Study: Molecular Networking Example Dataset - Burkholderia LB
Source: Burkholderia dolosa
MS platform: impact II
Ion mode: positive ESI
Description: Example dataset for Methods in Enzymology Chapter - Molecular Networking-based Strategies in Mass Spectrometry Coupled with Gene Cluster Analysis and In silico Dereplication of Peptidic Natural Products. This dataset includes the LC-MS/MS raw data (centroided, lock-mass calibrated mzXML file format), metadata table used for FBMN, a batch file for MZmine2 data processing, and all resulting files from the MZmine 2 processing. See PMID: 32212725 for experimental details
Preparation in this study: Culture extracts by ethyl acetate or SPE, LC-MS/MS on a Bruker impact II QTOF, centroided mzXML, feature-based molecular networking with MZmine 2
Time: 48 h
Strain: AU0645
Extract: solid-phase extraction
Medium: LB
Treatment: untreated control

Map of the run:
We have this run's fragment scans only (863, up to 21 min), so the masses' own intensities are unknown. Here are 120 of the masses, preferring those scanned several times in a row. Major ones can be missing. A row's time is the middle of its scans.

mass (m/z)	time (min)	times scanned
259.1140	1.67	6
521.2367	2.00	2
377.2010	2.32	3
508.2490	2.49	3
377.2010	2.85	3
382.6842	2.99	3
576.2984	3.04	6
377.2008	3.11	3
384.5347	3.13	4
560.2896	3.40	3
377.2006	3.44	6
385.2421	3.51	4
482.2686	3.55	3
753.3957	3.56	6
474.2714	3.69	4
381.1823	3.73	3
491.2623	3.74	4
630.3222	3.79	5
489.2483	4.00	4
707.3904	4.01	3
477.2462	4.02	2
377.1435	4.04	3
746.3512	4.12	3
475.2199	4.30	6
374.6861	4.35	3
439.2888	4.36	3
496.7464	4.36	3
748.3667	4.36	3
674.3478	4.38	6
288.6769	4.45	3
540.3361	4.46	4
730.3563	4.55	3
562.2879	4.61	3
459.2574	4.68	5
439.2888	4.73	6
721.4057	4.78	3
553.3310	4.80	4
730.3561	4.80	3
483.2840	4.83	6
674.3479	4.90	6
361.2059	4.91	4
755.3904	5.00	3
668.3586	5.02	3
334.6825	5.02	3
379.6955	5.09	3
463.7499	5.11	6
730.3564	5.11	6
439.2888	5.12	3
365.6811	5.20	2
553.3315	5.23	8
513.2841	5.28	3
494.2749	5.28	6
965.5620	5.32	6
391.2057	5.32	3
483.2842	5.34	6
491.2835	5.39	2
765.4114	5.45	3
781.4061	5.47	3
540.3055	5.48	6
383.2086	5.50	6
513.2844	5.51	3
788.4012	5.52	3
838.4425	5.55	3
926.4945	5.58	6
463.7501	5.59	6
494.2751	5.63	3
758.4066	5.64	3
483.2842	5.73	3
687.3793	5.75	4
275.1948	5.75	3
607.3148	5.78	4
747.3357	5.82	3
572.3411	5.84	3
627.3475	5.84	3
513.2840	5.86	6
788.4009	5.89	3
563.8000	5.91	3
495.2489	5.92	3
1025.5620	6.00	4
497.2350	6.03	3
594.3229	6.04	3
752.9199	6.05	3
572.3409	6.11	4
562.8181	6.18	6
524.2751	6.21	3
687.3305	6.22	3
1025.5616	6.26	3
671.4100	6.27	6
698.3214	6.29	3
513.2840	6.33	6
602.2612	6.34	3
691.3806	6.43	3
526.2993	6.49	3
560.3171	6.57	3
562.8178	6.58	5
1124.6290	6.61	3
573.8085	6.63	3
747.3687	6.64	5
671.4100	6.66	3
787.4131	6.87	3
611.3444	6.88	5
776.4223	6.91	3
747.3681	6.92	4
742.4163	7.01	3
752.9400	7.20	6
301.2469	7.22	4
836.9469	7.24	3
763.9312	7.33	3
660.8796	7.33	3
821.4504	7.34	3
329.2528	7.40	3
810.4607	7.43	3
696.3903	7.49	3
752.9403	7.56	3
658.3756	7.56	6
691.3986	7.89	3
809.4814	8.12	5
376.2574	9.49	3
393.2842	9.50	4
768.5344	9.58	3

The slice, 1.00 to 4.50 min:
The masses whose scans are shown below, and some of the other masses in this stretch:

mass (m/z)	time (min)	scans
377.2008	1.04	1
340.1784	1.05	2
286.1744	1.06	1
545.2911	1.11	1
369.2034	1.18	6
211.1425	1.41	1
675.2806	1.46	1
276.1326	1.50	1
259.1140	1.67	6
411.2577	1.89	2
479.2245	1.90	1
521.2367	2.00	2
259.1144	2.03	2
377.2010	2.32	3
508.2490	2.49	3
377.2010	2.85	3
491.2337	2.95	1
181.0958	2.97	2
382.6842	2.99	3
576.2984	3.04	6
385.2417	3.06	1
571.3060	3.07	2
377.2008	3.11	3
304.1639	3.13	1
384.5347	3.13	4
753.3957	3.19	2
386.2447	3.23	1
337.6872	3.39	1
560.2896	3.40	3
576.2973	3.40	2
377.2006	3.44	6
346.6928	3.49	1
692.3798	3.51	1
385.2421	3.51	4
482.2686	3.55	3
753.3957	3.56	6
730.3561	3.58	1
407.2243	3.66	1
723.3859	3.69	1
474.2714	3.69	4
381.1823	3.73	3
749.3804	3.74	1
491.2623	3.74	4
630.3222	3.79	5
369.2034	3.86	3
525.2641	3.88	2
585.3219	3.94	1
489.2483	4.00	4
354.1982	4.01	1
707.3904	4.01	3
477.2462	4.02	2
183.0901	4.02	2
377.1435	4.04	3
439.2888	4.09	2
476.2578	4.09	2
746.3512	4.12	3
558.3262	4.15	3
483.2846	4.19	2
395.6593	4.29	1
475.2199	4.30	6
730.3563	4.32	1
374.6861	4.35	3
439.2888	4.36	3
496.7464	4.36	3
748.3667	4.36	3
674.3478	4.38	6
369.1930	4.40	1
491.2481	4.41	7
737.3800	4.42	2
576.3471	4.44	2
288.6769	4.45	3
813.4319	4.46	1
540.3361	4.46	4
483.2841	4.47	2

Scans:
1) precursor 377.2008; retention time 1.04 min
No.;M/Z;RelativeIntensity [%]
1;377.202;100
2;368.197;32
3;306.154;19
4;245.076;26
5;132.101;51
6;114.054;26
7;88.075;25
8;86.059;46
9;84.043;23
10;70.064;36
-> Fragments with one fitting formula: 88.075 C4H10NO+, 86.059 C4H8NO+, 70.064 C4H8N+. No formula scored well. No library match.

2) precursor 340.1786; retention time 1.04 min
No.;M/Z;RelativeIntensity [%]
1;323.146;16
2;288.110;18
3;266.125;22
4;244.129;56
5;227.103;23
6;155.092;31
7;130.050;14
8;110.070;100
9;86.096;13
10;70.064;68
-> Fragments with one fitting formula: 86.096 C5H12N+, 70.064 C4H8N+. No formula scored well. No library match.

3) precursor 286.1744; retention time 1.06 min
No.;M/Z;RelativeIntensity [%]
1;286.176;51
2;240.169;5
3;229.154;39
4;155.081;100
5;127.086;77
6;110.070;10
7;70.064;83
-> Likely formula C13H23N3O4 ([M+H]+, ion C13H24N3O4+). Class: Polypeptides.
Fragment ions:
70.064: C4H8N+
110.070: C5H8N3+ (C8H16O4 lost)
127.086: C6H11N2O+ (C7H13NO3 lost)
155.081: C7H11N2O2+ (C6H13NO2 lost)
229.154: C11H21N2O3+ (C2H3NO lost)
240.169: C12H22N3O2+ (CH2O2 lost)
286.176: C13H24N3O4+ (precursor)

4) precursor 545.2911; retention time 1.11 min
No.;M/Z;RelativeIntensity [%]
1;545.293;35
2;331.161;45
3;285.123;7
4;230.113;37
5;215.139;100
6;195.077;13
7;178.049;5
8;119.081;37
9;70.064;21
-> Likely formula C23H40N6O9 ([M+H]+, ion C23H41N6O9+).
Fragment ions:
70.064: C4H8N+
119.081: C4H11N2O2+
178.049: C9H8NO3+
195.077: C9H11N2O3+
215.139: C10H19N2O3+
230.113: C9H16N3O4+
285.123: C16H17N2O3+
331.161: C13H23N4O6+
545.293: C23H41N6O9+ (precursor)

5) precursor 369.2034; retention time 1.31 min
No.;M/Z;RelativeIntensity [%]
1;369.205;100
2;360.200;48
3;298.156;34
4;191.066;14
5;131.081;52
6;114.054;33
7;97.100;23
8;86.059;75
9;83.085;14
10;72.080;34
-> Fragments with one fitting formula: 97.100 C7H13+, 86.059 C4H8NO+, 83.085 C6H11+, 72.080 C4H10N+. No formula scored well. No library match.

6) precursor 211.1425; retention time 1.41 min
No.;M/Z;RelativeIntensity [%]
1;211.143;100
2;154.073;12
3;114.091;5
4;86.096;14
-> Tentatively Cyclo(proline-leucine), CC(C)CC1NC(=O)C2CCCN2C1=O or a related isomer (C11H18N2O2, [M+H]+).
Possible structures for C11H18N2O2 [M+H]+ (probability):
Cyclo(proline-leucine), CC(C)CC1NC(=O)C2CCCN2C1=O, p=0.37
other, p=0.63
Fragment ions:
86.096: C5H12N+ (C6H7NO2 lost)
114.091: C6H12NO+ (C5H7NO lost)
211.143: C11H19N2O2+ (precursor)

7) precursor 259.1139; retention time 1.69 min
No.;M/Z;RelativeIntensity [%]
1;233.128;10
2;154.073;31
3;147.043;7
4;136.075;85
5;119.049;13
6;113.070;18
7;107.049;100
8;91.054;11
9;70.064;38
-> Fragments with one fitting formula: 70.064 C4H8N+. No formula scored well. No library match.

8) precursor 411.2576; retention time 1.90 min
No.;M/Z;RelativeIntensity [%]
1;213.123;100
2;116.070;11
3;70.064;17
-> Likely CC(C)C(N)C(=O)NC(C(=O)N1CCCC1C(=O)N1CCCC1C(=O)O)C(C)C or a close isomer (C20H34N4O5, [M+H]+).
Fragment ions:
70.064: C4H8N+
116.070: C5H10NO2+
213.123: C10H17N2O3+ (C10H18N2O2 lost)

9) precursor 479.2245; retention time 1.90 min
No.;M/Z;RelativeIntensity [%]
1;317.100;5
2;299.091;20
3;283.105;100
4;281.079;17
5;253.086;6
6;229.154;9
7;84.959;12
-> Tentatively Mabetailiamide, CC(C)C1NC(=O)C2CCCN2C(=O)C(Cc2ccc(O)cc2)NC(=O)C2CCCN2C1=O or a related isomer (C24H32N4O5, [M+Na]+). Class: Carboxylic acids and derivatives. This ion alone may not settle the call.
Fragment ions:
317.100: C16H14N4NaO2+ (C8H18O3 lost)

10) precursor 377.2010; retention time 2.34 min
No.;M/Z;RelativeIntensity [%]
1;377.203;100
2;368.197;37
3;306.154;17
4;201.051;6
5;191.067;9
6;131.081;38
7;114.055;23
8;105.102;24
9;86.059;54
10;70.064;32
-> Fragments with one fitting formula: 105.102 C4H13N2O+, 86.059 C4H8NO+, 70.064 C4H8N+. No formula scored well. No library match.

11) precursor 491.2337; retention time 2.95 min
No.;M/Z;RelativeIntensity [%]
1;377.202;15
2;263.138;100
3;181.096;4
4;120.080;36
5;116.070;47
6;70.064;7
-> Fragments with one fitting formula: 116.070 C5H10NO2+, 70.064 C4H8N+. No formula scored well. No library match.

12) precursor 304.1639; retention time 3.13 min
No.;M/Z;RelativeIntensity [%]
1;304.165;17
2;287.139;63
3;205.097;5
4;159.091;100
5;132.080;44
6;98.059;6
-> Likely formula C16H21N3O3 ([M+H]+, ion C16H22N3O3+). Class: Carboxylic acids and derivatives.
Fragment ions:
98.059: C5H8NO+
132.080: C9H10N+ (C7H12N2O3 lost)
159.091: C10H11N2+ (C6H11NO3 lost)
205.097: C11H13N2O2+ (C5H9NO lost)
287.139: C16H19N2O3+ (NH3 lost)
304.165: C16H22N3O3+ (precursor)

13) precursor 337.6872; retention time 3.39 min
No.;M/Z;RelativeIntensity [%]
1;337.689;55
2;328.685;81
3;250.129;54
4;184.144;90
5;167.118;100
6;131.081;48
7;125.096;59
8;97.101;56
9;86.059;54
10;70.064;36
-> Fragments with one fitting formula: 97.101 C7H13+, 86.059 C4H8NO+, 70.064 C4H8N+. No formula scored well. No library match.

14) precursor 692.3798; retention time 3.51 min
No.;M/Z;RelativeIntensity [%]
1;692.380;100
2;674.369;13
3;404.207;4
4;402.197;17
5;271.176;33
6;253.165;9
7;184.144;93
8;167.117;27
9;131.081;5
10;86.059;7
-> Neutral losses: H2O to 674.369. Fragments with one fitting formula: 86.059 C4H8NO+. No formula scored well. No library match.

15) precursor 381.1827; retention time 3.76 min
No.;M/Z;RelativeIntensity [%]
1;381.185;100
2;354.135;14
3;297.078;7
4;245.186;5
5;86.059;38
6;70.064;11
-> Fragments with one fitting formula: 86.059 C4H8NO+, 70.064 C4H8N+. No formula scored well. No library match.

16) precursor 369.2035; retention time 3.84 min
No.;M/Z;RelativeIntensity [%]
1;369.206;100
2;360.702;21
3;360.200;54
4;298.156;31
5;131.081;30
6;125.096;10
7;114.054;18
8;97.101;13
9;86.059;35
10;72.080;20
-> Fragments with one fitting formula: 97.101 C7H13+, 86.059 C4H8NO+, 72.080 C4H10N+. No formula scored well. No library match.

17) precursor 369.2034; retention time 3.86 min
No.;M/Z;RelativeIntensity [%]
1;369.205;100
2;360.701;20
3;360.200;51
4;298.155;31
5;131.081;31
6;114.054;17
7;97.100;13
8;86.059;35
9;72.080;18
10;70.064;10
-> Fragments with one fitting formula: 97.100 C7H13+, 86.059 C4H8NO+, 72.080 C4H10N+, 70.064 C4H8N+. No formula scored well. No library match.

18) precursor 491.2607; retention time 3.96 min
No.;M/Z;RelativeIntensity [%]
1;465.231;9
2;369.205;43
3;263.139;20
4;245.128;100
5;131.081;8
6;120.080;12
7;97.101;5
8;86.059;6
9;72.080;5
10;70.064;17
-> Best ion formula, uncertain: C28H33N4O4+. What was isolated is the M+2 isotope of that ion.

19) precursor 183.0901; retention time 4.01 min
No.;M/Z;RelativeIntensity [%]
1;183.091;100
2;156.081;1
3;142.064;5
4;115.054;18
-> Likely Harman, Cc1nccc2c1[nH]c1ccccc12 or a close isomer (C12H10N2, [M+H]+).
Possible structures for C12H10N2 [M+H]+ (probability):
Harman, Cc1nccc2c1[nH]c1ccccc12, p=0.48
other, p=0.52
Fragment ions:
115.054: C9H7+ (C3H4N2 lost)
142.064: C10H8N+ (C2H3N lost)
156.081: C11H10N+ (HCN lost)
183.091: C12H11N2+ (precursor)

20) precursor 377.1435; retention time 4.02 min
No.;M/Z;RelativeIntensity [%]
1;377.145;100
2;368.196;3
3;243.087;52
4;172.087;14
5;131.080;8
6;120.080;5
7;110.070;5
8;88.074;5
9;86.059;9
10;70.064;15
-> [M+H]+ of C17H20N4O6, probably Riboflavin, Cc1cc2nc3c(=O)[nH]c(=O)nc-3n(CC(O)C(O)C(O)CO)c2cc1C. Class: Pteridines and derivatives.
Possible structures for C17H20N4O6 [M+H]+ (probability):
Riboflavin, Cc1cc2nc3c(=O)[nH]c(=O)nc-3n(CC(O)C(O)C(O)CO)c2cc1C, p=0.87
Cc1cc2nc(-c3nnco3)c(=O)n(CC(O)C(O)C(O)CO)c2cc1C, p=0.04
other, p=0.09
Fragment ions:
70.064: C4H8N+
86.059: C4H8NO+
110.070: C5H8N3+
120.080: C8H10N+
131.080: C5H11N2O2+
172.087: C10H10N3+
377.145: C17H21N4O6+ (precursor)

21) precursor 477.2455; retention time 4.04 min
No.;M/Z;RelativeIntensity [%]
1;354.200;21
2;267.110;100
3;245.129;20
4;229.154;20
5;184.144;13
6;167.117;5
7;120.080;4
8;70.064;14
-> Likely formula C22H38N4O5 ([M+K]+, ion C22H38KN4O5+). This ion alone may not settle the call.
Fragment ions:
70.064: C4H8N+
120.080: C8H10N+
167.117: C9H15N2O+
184.144: C9H18N3O+
229.154: C11H21N2O3+

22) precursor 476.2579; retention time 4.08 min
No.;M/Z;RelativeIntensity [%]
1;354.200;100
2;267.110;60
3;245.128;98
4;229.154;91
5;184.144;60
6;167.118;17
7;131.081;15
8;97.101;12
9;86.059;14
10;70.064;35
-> Fragments with one fitting formula: 97.101 C7H13+, 86.059 C4H8NO+, 70.064 C4H8N+. No formula scored well. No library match.

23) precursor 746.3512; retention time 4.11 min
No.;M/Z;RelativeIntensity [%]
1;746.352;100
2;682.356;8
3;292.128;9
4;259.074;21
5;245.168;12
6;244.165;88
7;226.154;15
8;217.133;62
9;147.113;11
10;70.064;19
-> Likely formula C35H51N7O9S ([M+H]+, ion C35H52N7O9S+). Class: Polypeptides.
Possible structures for C35H51N7O9S [M+H]+ (probability):
CS(=O)CCC(NC(=O)C1CCC(=O)N1)C(=O)N1CCCC1C(=O)NC(Cc1ccccc1)C(=O)N1CCCC1C(=O)NC(CCCCN)C(=O)O (in silico), p=0.20
other, p=0.80
Fragment ions:
70.064: C4H8N+
147.113: C6H15N2O2+
217.133: C13H17N2O+
226.154: C11H20N3O2+
244.165: C11H22N3O3+
746.352: C35H52N7O9S+ (precursor)

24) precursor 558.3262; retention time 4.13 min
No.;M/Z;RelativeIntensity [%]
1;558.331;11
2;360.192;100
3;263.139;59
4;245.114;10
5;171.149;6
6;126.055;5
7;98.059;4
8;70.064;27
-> Likely CC(C)C(N)C(=O)NC(C(=O)N1CCCC1C(=O)N1CCCC1C(=O)NC(Cc1ccccc1)C(=O)O)C(C)C or a close isomer (C29H43N5O6, [M+H]+). Class: Polypeptides.
Fragment ions:
70.064: C4H8N+
98.059: C5H8NO+
126.055: C6H8NO2+
171.149: C9H19N2O+
263.139: C14H19N2O3+
360.192: C19H26N3O4+ (C10H18N2O2 lost)
558.331: C29H44N5O6+ (precursor)

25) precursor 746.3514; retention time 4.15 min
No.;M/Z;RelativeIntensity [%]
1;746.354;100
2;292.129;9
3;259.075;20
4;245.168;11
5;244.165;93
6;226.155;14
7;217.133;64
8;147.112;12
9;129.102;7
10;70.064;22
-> Likely formula C35H51N7O9S ([M+H]+, ion C35H52N7O9S+). Class: Polypeptides.
Possible structures for C35H51N7O9S [M+H]+ (probability):
CS(=O)CCC(NC(=O)C1CCC(=O)N1)C(=O)N1CCCC1C(=O)NC(Cc1ccccc1)C(=O)N1CCCC1C(=O)NC(CCCCN)C(=O)O (in silico), p=0.20
other, p=0.80
Fragment ions:
70.064: C4H8N+
129.102: C6H13N2O+
147.112: C6H15N2O2+
217.133: C13H17N2O+
226.155: C11H20N3O2+
244.165: C11H22N3O3+
746.354: C35H52N7O9S+ (precursor)

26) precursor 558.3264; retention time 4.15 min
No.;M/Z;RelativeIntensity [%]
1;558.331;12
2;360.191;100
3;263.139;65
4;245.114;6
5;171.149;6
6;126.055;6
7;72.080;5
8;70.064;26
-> Likely CC(C)C(N)C(=O)NC(C(=O)N1CCCC1C(=O)N1CCCC1C(=O)NC(Cc1ccccc1)C(=O)O)C(C)C or a close isomer (C29H43N5O6, [M+H]+).
Fragment ions:
70.064: C4H8N+
72.080: C4H10N+
126.055: C6H8NO2+
171.149: C9H19N2O+
245.114: C10H17N2O5+
263.139: C14H19N2O3+
360.191: C19H26N3O4+ (C10H18N2O2 lost)
558.331: C29H44N5O6+ (precursor)

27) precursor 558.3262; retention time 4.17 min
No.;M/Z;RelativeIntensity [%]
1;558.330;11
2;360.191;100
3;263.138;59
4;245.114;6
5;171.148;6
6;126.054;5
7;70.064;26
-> Likely CC(C)C(N)C(=O)NC(C(=O)N1CCCC1C(=O)N1CCCC1C(=O)NC(Cc1ccccc1)C(=O)O)C(C)C or a close isomer (C29H43N5O6, [M+H]+).
Fragment ions:
70.064: C4H8N+
126.054: C6H8NO2+
171.148: C9H19N2O+
263.138: C14H19N2O3+
360.191: C19H26N3O4+ (C10H18N2O2 lost)
558.330: C29H44N5O6+ (precursor)

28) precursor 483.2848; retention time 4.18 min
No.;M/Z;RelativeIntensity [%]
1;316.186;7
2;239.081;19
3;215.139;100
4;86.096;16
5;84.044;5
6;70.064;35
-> Fragments with one fitting formula: 86.096 C5H12N+, 70.064 C4H8N+. No formula scored well. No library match.

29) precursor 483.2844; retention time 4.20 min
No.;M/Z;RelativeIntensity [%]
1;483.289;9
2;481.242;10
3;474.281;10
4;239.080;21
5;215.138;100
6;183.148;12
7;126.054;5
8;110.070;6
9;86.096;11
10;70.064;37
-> Fragments with one fitting formula: 86.096 C5H12N+, 70.064 C4H8N+. Formula candidates: C28H39N2O5+ 0.26. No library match.

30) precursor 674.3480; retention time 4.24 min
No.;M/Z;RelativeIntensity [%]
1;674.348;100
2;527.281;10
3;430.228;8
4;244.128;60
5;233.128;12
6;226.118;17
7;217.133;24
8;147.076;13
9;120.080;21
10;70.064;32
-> Tentatively CC(C)C(NC(=O)C(CO)NC(=O)C(CCC(N)=O)NC(=O)C1CCCN1C(=O)C1CCCN1C(=O)C(N)Cc1ccccc1)C(=O)O or a related isomer (C32H47N7O9, [M+H]+). Class: Polypeptides.
Possible structures for C32H47N7O9 [M+H]+ (probability):
CC(C)C(NC(=O)C(CO)NC(=O)C(CCC(N)=O)NC(=O)C1CCCN1C(=O)C1CCCN1C(=O)C(N)Cc1ccccc1)C(=O)O, p=0.27
CC(N)C(=O)NC(C(=O)N1CCCC1C(=O)NC(Cc1ccc(O)cc1)C(=O)N1CCCC1C(=O)NC(CCC(N)=O)C(=O)O)C(C)C, p=0.05
CC(C)C(NC(=O)C1CCCN1C(=O)C(N)Cc1ccccc1)C(=O)NC(CO)C(=O)N1CCCC1C(=O)NC(CCC(N)=O)C(=O)O (in silico), p=0.04
other, p=0.64
Fragment ions:
70.064: C4H8N+
120.080: C8H10N+
147.076: C5H11N2O3+
217.133: C13H17N2O+
226.118: C10H16N3O3+
233.128: C13H17N2O2+
674.348: C32H48N7O9+ (precursor)

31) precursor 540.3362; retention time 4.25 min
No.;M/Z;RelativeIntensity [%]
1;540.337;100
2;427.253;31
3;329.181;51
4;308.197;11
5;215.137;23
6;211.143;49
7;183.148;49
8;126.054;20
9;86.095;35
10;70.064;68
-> Tentatively CCC(C)C(N)C(=O)N1CCCC1C(=O)N1CCCC1C(=O)NC(CC(C)C)C(=O)NC(C(=O)O)C(C)O or a related isomer (C26H45N5O7, [M+H]+). Class: Polypeptides.
Possible structures for C26H45N5O7 [M+H]+ (probability):
CCC(C)C(N)C(=O)N1CCCC1C(=O)N1CCCC1C(=O)NC(CC(C)C)C(=O)NC(C(=O)O)C(C)O, p=0.28
CCC(C)C(N)C(=O)N1CCCC1C(=O)N1CCCC1C(=O)NC(C(=O)NC(C(=O)O)C(C)O)C(C)CC (in silico), p=0.03
CC(C)CC(N)C(=O)N1CCCC1C(=O)N1CCCC1C(=O)NC(CC(C)C)C(=O)NC(C(=O)O)C(C)O (in silico), p=0.03
other, p=0.66
Fragment ions:
70.064: C4H8N+
86.095: C5H12N+
126.054: C6H8NO2+
183.148: C10H19N2O+
211.143: C11H19N2O2+
215.137: C10H19N2O3+
308.197: C16H26N3O3+
329.181: C14H25N4O5+
427.253: C20H35N4O6+ (C6H11NO lost)
540.337: C26H46N5O7+ (precursor)

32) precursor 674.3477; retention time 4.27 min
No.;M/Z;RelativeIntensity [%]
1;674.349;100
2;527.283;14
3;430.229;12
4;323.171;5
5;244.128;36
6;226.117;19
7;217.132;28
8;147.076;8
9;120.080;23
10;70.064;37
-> Tentatively CC(C)C(NC(=O)C(CO)NC(=O)C(CCC(N)=O)NC(=O)C1CCCN1C(=O)C1CCCN1C(=O)C(N)Cc1ccccc1)C(=O)O or a related isomer (C32H47N7O9, [M+H]+). Class: Polypeptides.
Possible structures for C32H47N7O9 [M+H]+ (probability):
CC(C)C(NC(=O)C(CO)NC(=O)C(CCC(N)=O)NC(=O)C1CCCN1C(=O)C1CCCN1C(=O)C(N)Cc1ccccc1)C(=O)O, p=0.27
CC(N)C(=O)NC(C(=O)N1CCCC1C(=O)NC(Cc1ccc(O)cc1)C(=O)N1CCCC1C(=O)NC(CCC(N)=O)C(=O)O)C(C)C, p=0.05
CC(C)C(NC(=O)C1CCCN1C(=O)C(N)Cc1ccccc1)C(=O)NC(CO)C(=O)N1CCCC1C(=O)NC(CCC(N)=O)C(=O)O (in silico), p=0.04
other, p=0.64
Fragment ions:
70.064: C4H8N+
120.080: C8H10N+
147.076: C5H11N2O3+
217.132: C13H17N2O+
226.117: C10H16N3O3+
674.349: C32H48N7O9+ (precursor)

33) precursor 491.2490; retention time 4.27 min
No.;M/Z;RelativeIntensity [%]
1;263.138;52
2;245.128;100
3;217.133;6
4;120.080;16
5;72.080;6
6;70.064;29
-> Fragments with one fitting formula: 72.080 C4H10N+, 70.064 C4H8N+. No formula scored well. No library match.

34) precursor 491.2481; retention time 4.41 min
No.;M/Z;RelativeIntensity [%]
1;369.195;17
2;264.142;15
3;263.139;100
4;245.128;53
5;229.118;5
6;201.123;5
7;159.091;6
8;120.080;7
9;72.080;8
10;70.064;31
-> Likely formula C24H34N4O7 ([M+H]+, ion C24H35N4O7+). Class: Carboxylic acids and derivatives.
Possible structures for C24H34N4O7 [M+H]+ (probability):
CC(C)C(N)C(=O)NC(CCC(=O)O)C(=O)N1CCCC1C(=O)NC(Cc1ccccc1)C(=O)O (in silico), p=0.21
other, p=0.79
Fragment ions:
70.064: C4H8N+
72.080: C4H10N+
120.080: C8H10N+
159.091: C10H11N2+
201.123: C9H17N2O3+
229.118: C10H17N2O4+
245.128: C14H17N2O2+
263.139: C14H19N2O3+

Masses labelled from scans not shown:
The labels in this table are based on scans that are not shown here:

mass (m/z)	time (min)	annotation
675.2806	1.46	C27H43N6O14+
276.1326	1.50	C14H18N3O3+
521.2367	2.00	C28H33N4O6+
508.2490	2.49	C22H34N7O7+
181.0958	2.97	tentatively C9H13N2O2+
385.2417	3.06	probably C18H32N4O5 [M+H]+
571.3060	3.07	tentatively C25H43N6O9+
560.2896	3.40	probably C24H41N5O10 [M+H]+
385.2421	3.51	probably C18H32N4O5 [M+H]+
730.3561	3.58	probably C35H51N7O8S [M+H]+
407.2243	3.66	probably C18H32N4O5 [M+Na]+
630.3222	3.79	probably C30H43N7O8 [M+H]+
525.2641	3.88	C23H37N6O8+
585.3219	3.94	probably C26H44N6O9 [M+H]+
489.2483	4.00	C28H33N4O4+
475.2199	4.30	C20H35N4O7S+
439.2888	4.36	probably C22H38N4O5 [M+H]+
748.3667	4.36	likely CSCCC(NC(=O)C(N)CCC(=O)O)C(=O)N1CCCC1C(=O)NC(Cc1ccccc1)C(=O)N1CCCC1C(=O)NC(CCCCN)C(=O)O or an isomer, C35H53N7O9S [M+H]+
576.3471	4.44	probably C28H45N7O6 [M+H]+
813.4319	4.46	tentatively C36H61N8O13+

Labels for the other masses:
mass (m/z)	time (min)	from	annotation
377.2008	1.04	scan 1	unassigned
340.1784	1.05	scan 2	unassigned
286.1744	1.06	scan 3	probably C13H23N3O4 [M+H]+
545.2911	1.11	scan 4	probably C23H40N6O9 [M+H]+
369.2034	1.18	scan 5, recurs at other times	unassigned (perhaps background, or a peak's tail)
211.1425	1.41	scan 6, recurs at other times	tentatively Cyclo(proline-leucine) or an isomer, C11H18N2O2 [M+H]+ (perhaps background, or a peak's tail)
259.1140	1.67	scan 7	unassigned
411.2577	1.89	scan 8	likely CC(C)C(N)C(=O)NC(C(=O)N1CCCC1C(=O)N1CCCC1C(=O)O)C(C)C or an isomer, C20H34N4O5 [M+H]+
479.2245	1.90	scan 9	tentatively Mabetailiamide or an isomer, C24H32N4O5 [M+Na]+
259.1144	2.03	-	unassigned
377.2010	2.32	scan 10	unassigned
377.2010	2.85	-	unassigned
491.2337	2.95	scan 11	unassigned
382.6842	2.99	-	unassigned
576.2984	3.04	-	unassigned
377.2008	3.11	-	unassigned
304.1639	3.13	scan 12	probably C16H21N3O3 [M+H]+
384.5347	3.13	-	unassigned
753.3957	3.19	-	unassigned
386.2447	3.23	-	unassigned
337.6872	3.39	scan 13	unassigned
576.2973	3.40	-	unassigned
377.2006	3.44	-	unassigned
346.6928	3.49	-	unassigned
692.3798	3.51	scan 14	unassigned
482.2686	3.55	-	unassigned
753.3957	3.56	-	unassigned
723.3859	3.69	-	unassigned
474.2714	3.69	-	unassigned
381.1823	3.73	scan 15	unassigned
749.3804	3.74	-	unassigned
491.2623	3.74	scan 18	perhaps an isotope peak of C28H33N4O4+
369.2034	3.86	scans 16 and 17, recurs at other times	unassigned (perhaps background, or a peak's tail)
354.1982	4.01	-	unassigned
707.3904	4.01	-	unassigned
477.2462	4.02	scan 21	probably C22H38N4O5 [M+K]+
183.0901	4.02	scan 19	likely Harman or an isomer, C12H10N2 [M+H]+
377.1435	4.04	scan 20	likely Riboflavin, C17H20N4O6 [M+H]+
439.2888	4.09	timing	probably [M+H]+ of the molecule that gives 477.2462 (C22H38N4O5)
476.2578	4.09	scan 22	unassigned
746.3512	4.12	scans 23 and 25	probably C35H51N7O9S [M+H]+
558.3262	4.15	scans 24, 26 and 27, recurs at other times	likely CC(C)C(N)C(=O)NC(C(=O)N1CCCC1C(=O)N1CCCC1C(=O)NC(Cc1ccccc1)C(=O)O)C(C)C or an isomer, C29H43N5O6 [M+H]+ (perhaps background, or a peak's tail)
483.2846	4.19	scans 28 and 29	unassigned
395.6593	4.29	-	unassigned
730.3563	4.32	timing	probably [M+H-H2O]+ of the molecule that gives 748.3667 (C35H53N7O9S)
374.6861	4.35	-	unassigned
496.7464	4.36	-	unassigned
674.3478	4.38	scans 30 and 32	tentatively CC(C)C(NC(=O)C(CO)NC(=O)C(CCC(N)=O)NC(=O)C1CCCN1C(=O)C1CCCN1C(=O)C(N)Cc1ccccc1)C(=O)O or an isomer, C32H47N7O9 [M+H]+
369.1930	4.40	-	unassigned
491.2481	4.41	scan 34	probably C24H34N4O7 [M+H]+
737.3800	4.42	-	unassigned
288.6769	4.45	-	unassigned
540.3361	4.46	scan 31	tentatively CCC(C)C(N)C(=O)N1CCCC1C(=O)N1CCCC1C(=O)NC(CC(C)C)C(=O)NC(C(=O)O)C(C)O or an isomer, C26H45N5O7 [M+H]+
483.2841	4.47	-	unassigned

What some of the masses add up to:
- At 4.02 min, 2 masses probably come from one molecule, C22H38N4O5: 477.2462 [M+K]+ and 439.2888 [M+H]+.
- At 4.36 min, 2 masses probably come from one molecule, likely CSCCC(NC(=O)C(N)CCC(=O)O)C(=O)N1CCCC1C(=O)NC(Cc1ccccc1)C(=O)N1CCCC1C(=O)NC(CCCCN)C(=O)O or an isomer (C35H53N7O9S): 748.3667 [M+H]+ and 730.3563 [M+H-H2O]+.